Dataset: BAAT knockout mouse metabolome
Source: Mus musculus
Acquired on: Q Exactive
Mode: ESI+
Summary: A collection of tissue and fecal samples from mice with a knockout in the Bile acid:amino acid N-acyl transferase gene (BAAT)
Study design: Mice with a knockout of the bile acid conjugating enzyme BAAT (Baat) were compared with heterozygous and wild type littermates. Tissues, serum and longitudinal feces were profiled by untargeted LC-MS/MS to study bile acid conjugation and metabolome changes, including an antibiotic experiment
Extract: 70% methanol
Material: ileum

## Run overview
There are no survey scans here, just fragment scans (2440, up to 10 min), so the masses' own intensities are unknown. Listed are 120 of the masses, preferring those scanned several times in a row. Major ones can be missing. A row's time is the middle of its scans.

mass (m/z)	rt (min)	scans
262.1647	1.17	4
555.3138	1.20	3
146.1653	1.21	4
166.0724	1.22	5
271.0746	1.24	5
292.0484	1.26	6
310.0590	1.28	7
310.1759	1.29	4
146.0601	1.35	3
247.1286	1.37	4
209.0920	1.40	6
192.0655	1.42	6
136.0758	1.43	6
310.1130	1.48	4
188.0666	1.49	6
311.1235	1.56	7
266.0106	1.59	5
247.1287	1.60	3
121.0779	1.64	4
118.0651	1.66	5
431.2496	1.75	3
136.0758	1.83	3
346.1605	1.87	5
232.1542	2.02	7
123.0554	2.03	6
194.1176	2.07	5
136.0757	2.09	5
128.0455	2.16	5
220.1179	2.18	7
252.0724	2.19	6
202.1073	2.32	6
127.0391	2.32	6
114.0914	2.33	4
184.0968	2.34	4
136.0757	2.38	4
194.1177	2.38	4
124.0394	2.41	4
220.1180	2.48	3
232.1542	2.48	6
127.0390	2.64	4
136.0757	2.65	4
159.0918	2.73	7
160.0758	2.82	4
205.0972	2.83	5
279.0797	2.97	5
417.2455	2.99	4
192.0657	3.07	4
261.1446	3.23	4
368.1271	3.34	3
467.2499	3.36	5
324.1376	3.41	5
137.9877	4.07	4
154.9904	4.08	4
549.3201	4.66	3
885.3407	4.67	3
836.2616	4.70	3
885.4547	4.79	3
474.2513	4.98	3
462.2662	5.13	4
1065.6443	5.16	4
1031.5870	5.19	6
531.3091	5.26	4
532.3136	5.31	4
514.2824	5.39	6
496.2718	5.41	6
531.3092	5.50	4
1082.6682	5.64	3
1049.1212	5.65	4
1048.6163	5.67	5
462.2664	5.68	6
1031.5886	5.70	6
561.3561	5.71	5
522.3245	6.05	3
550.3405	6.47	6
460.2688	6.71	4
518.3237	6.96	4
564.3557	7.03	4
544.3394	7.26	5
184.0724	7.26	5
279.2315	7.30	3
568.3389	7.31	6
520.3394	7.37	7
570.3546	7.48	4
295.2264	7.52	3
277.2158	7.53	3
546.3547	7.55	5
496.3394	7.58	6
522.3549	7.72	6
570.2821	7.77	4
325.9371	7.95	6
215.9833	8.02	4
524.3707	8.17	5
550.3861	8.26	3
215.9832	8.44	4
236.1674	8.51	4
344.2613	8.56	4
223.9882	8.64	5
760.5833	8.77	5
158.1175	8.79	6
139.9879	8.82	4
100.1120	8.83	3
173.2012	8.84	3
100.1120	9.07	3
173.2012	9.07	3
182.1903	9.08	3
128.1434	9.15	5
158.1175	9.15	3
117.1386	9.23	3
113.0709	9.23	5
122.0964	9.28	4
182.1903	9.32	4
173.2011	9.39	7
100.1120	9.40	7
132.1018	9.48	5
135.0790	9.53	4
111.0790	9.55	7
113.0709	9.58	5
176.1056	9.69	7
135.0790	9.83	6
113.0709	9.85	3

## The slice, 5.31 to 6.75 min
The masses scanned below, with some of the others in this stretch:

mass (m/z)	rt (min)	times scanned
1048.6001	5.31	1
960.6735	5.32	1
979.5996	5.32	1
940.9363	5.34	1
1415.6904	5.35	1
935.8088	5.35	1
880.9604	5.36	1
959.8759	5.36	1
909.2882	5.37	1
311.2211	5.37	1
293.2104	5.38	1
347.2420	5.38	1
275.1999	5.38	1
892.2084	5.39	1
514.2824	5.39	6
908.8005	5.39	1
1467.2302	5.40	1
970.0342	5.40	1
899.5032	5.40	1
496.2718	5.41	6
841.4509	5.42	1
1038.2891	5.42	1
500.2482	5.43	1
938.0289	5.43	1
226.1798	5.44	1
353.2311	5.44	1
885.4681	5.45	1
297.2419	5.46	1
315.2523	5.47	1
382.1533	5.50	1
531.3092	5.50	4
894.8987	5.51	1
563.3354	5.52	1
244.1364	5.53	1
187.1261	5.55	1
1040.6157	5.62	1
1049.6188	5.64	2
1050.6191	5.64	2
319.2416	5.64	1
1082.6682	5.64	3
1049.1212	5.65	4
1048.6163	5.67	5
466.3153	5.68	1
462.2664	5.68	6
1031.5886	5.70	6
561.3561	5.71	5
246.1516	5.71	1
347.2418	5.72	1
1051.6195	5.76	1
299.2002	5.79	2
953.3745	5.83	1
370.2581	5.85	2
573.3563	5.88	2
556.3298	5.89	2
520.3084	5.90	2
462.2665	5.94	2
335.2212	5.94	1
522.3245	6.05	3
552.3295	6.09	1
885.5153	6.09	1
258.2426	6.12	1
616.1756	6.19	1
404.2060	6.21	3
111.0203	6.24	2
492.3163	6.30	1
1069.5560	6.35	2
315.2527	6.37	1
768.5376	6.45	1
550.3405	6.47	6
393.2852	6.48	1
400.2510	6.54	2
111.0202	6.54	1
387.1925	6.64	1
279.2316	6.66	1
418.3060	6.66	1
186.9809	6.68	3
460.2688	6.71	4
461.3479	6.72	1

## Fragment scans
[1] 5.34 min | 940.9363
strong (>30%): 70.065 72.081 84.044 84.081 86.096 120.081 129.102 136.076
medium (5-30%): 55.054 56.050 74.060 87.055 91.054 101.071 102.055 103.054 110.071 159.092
Low-mass fragments fit 120.081 C8H10N+, 86.096 C5H12N+, 84.081 C5H10N+, 72.081 C4H10N+, 70.065 C4H8N+.

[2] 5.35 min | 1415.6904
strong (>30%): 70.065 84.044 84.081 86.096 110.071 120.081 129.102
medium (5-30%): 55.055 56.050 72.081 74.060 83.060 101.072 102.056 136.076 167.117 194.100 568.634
Best ion formula, uncertain: C72H96ClN14O14+.

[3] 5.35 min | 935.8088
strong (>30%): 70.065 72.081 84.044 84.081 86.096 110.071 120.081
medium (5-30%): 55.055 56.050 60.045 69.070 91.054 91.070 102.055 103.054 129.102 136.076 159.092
Low-mass fragments fit 120.081 C8H10N+, 110.071 C5H8N3+, 86.096 C5H12N+, 84.081 C5H10N+, 70.065 C4H8N+.

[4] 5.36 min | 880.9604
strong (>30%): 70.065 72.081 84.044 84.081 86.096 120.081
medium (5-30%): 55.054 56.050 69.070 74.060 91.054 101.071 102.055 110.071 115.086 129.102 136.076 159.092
Low-mass fragments fit 120.081 C8H10N+, 86.096 C5H12N+, 84.081 C5H10N+, 72.081 C4H10N+, 70.065 C4H8N+.

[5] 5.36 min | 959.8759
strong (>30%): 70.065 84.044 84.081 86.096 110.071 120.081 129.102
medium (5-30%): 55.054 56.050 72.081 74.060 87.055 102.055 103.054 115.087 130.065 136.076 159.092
Low-mass fragments fit 129.102 C6H13N2O+, 120.081 C8H10N+, 86.096 C5H12N+, 84.081 C5H10N+, 70.065 C4H8N+.

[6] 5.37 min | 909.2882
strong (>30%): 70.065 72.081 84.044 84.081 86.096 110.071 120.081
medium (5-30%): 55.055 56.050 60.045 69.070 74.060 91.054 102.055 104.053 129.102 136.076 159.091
Low-mass fragments fit 120.081 C8H10N+, 86.096 C5H12N+, 84.081 C5H10N+, 72.081 C4H10N+, 70.065 C4H8N+.

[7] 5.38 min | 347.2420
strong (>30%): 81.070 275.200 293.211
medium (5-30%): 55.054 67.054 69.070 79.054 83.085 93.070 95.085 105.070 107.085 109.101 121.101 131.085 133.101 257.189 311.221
Neutral losses: 2 H2O to 311.221, 3 H2O to 293.211. Likely formula C18H34O6 ([M+H]+, ion C18H35O6+). Class: Fatty Acyls.

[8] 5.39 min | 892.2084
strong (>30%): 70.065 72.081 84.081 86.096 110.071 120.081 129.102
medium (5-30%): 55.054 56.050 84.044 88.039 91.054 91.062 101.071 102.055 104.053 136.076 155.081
Low-mass fragments fit 120.081 C8H10N+, 86.096 C5H12N+, 84.081 C5H10N+, 72.081 C4H10N+, 70.065 C4H8N+.

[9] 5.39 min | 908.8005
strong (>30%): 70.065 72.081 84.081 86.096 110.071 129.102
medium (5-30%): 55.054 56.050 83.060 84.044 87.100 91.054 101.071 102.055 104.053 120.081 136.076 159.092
Low-mass fragments fit 129.102 C6H13N2O+, 86.096 C5H12N+, 84.081 C5H10N+, 72.081 C4H10N+, 70.065 C4H8N+.

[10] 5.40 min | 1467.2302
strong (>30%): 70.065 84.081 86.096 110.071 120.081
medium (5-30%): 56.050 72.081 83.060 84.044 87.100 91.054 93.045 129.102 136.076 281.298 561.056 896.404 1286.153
Low-mass fragments fit 120.081 C8H10N+, 110.071 C5H8N3+, 86.096 C5H12N+, 84.081 C5H10N+, 70.065 C4H8N+.

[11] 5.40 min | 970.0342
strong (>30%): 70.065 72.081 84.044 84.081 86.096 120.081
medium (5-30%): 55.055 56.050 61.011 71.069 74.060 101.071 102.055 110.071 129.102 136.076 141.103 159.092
Low-mass fragments fit 120.081 C8H10N+, 86.096 C5H12N+, 84.081 C5H10N+, 72.081 C4H10N+, 70.065 C4H8N+.

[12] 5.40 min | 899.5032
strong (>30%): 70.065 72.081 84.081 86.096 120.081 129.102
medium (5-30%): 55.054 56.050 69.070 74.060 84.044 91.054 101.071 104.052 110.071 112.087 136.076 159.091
Low-mass fragments fit 120.081 C8H10N+, 86.096 C5H12N+, 84.081 C5H10N+, 72.081 C4H10N+, 70.065 C4H8N+.

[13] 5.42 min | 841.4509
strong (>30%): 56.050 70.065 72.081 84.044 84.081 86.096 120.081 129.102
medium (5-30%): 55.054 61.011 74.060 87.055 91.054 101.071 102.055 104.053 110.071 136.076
Low-mass fragments fit 129.102 C6H13N2O+, 120.081 C8H10N+, 86.096 C5H12N+, 84.081 C5H10N+, 70.065 C4H8N+.

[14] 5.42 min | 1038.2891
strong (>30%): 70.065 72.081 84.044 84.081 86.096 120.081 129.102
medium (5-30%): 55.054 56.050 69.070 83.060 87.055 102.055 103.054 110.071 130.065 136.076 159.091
Low-mass fragments fit 120.081 C8H10N+, 86.096 C5H12N+, 84.081 C5H10N+, 72.081 C4H10N+, 70.065 C4H8N+.

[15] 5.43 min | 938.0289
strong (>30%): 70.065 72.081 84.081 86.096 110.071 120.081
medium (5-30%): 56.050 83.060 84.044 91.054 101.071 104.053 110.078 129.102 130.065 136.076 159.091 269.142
Low-mass fragments fit 120.081 C8H10N+, 86.096 C5H12N+, 84.081 C5H10N+, 72.081 C4H10N+, 70.065 C4H8N+.

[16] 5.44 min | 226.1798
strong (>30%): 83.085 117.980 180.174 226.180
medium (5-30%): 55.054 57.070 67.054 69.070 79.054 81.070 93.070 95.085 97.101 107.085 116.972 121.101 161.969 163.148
Neutral losses: CH2O2 to 180.174. Best ion formula, uncertain: C13H24NO2+.
Chance of each structure for C13H25NO3 [M+H-H2O]+: 13-amino-13-oxotridecanoic acid, NC(=O)CCCCCCCCCCCC(=O)O (in silico) (11%); something else (89%)

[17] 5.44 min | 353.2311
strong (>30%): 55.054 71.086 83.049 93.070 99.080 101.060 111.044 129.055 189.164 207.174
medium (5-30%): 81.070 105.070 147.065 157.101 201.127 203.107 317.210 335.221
Neutral losses: H2O to 335.221, 2 H2O to 317.210, C6H10O4 to 207.174. [M+H]+ of C20H32O5; a weak lead is PGI2, CCCCCC(O)C=CC1C(O)CC2OC(=CCCCC(=O)O)CC21 or something close to it.

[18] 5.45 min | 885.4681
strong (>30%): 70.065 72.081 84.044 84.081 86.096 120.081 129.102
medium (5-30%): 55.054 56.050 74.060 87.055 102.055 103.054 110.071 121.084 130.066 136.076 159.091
Low-mass fragments fit 120.081 C8H10N+, 86.096 C5H12N+, 84.081 C5H10N+, 72.081 C4H10N+, 70.065 C4H8N+.

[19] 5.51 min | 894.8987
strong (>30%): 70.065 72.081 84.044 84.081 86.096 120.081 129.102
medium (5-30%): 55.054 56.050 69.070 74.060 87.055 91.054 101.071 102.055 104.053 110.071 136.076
Low-mass fragments fit 129.102 C6H13N2O+, 120.081 C8H10N+, 86.096 C5H12N+, 84.081 C5H10N+, 70.065 C4H8N+.

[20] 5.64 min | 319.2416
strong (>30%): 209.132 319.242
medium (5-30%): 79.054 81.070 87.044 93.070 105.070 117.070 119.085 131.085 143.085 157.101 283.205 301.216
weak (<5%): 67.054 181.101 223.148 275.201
Low-mass fragments fit 131.085 C10H11+, 105.070 C8H9+, 87.044 C4H7O2+, 81.070 C6H9+, 79.054 C6H7+.

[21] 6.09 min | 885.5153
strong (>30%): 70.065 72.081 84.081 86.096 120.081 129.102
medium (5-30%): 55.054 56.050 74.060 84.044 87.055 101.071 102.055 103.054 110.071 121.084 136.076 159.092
Low-mass fragments fit 120.081 C8H10N+, 86.096 C5H12N+, 84.081 C5H10N+, 72.081 C4H10N+, 70.065 C4H8N+.

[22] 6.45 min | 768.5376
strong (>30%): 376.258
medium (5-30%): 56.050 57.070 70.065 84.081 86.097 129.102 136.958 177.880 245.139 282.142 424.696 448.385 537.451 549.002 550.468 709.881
Best ion formula, uncertain: C42H70N7O6+. This ion alone may not settle the call.

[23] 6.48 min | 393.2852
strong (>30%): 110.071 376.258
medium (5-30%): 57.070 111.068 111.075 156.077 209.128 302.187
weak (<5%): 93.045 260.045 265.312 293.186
Neutral losses: NH3 to 376.258. [M+NH4]+ of C21H33N3O3; best candidate, uncertain: CC(C)(C)C(=O)Nc1cc(NC(=O)C(C)(C)C)cc(NC(=O)C(C)(C)C)c1.
Chance of each structure for C21H33N3O3 [M+NH4]+: CC(C)(C)C(=O)Nc1cc(NC(=O)C(C)(C)C)cc(NC(=O)C(C)(C)C)c1 (63%); CC(C)CC(=O)Nc1cc(NC(=O)C(C)(C)C)cc(NC(=O)C(C)(C)C)c1 (3%); something else (34%)

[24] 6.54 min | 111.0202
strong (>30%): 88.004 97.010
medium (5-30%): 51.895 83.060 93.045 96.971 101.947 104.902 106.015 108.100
Not annotated.

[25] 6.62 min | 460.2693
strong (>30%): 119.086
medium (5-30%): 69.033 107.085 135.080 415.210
Best ion formula, uncertain: C26H38NO6+. A better scan would help confirm this.

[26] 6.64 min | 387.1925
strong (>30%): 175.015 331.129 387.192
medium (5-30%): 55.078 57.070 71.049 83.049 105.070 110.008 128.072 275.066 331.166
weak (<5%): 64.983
Neutral losses: C4H8 to 331.129. Best ion formula, uncertain: C21H27N2O5+.

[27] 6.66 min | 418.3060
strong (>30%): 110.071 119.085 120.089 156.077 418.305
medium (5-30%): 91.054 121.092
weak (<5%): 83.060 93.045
Tentatively the lipid FA 18:2 amide of histidine (C24H39N3O3, [M+H]+).

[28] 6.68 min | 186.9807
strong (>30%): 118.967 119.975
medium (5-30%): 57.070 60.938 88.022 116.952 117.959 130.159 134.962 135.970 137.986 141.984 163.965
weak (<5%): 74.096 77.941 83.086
Likely inorganic or metal-containing ion.

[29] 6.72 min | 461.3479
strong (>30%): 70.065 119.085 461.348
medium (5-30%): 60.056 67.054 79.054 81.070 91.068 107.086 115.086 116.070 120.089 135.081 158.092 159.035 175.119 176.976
Tentatively the lipid FA 20:4 amide of arginine (C26H44N4O3, [M+H]+).

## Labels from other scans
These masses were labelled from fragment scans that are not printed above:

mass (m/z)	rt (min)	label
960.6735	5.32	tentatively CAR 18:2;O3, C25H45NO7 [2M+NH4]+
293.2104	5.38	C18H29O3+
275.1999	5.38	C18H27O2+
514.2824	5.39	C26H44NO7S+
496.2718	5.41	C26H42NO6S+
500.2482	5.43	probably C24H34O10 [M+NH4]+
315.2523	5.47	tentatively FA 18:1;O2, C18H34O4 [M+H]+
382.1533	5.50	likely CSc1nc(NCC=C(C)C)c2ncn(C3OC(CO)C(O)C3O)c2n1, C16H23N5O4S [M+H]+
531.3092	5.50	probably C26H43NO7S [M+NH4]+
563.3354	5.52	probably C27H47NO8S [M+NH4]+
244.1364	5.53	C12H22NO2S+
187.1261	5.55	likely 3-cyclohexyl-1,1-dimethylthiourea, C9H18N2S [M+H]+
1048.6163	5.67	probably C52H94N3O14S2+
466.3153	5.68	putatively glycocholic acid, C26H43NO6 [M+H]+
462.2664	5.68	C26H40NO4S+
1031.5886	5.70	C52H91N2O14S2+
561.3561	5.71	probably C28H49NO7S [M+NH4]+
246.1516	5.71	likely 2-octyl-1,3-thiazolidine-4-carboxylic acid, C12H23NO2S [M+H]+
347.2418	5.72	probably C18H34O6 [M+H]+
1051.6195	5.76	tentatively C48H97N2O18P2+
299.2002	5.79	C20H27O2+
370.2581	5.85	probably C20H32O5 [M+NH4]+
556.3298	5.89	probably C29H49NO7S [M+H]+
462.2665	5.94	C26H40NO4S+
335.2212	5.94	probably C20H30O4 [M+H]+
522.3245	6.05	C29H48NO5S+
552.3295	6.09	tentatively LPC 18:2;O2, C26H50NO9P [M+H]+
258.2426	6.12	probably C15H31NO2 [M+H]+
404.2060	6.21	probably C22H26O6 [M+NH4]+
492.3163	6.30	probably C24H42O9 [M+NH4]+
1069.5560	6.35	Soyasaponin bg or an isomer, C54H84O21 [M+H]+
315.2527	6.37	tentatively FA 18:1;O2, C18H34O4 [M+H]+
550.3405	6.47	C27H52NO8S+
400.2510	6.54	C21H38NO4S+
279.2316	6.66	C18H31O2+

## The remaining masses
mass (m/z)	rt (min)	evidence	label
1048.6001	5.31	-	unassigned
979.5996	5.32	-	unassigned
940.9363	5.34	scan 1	unassigned
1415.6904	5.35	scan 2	tentatively C72H96ClN14O14+
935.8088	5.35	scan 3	unassigned
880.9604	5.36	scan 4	unassigned
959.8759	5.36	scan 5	unassigned
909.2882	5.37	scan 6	unassigned
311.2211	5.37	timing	probably [M+H-2H2O]+ of the molecule that gives 347.2420 (C18H34O6)
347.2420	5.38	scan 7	probably C18H34O6 [M+H]+
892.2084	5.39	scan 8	unassigned
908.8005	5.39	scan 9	unassigned
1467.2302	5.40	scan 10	unassigned
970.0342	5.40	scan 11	unassigned
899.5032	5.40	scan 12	unassigned
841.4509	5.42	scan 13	unassigned
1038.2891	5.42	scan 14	unassigned
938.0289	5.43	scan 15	unassigned
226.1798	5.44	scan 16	tentatively C13H24NO2+
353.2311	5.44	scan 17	tentatively PGI2 or an isomer, C20H32O5 [M+H]+
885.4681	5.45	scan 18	unassigned
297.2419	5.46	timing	probably [M+H-H2O]+ of the molecule that gives 315.2523 (tentatively FA 18:1;O2)
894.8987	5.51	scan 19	unassigned
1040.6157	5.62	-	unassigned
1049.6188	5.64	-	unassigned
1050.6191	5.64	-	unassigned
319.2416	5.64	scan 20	unassigned
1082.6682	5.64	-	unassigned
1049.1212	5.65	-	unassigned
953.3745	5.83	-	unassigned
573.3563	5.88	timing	probably [M+NH4]+ of the molecule that gives 556.3298 (C29H49NO7S)
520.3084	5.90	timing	probably [M+H-2H2O]+ of the molecule that gives 556.3298 (C29H49NO7S)
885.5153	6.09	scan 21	unassigned
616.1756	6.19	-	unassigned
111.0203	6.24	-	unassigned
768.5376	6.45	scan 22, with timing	probably [2M+NH4]+ of the molecule that gives 393.2852 (C21H33N3O3), usually a lab contaminant
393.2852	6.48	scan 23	tentatively CC(C)(C)C(=O)Nc1cc(NC(=O)C(C)(C)C)cc(NC(=O)C(C)(C)C)c1, C21H33N3O3 [M+NH4]+, usually a lab contaminant
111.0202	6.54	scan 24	unassigned
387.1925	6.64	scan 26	tentatively C21H27N2O5+
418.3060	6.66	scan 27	tentatively FA 18:2 amide of histidine, C24H39N3O3 [M+H]+
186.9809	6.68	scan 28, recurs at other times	probably an inorganic or metal-containing ion (perhaps background, or a peak's tail)
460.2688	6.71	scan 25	tentatively C26H38NO6+
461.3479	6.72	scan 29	tentatively FA 20:4 amide of arginine, C26H44N4O3 [M+H]+

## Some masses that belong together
- At 5.38 min, 2 masses probably come from one molecule, C18H34O6: 347.2420 [M+H]+ and 311.2211 [M+H-2H2O]+.
- At 5.47 min, 2 masses probably come from one molecule, tentatively FA 18:1;O2 (C18H34O4): 315.2523 [M+H]+ and 297.2419 [M+H-H2O]+.
- At 5.89 min, 3 masses probably come from one molecule, C29H49NO7S: 556.3298 [M+H]+, 573.3563 [M+NH4]+ and 520.3084 [M+H-2H2O]+.
- At 6.48 min, 2 masses probably come from one molecule, tentatively CC(C)(C)C(=O)Nc1cc(NC(=O)C(C)(C)C)cc(NC(=O)C(C)(C)C)c1 (C21H33N3O3), usually a lab contaminant: 393.2852 [M+NH4]+ and 768.5376 [2M+NH4]+.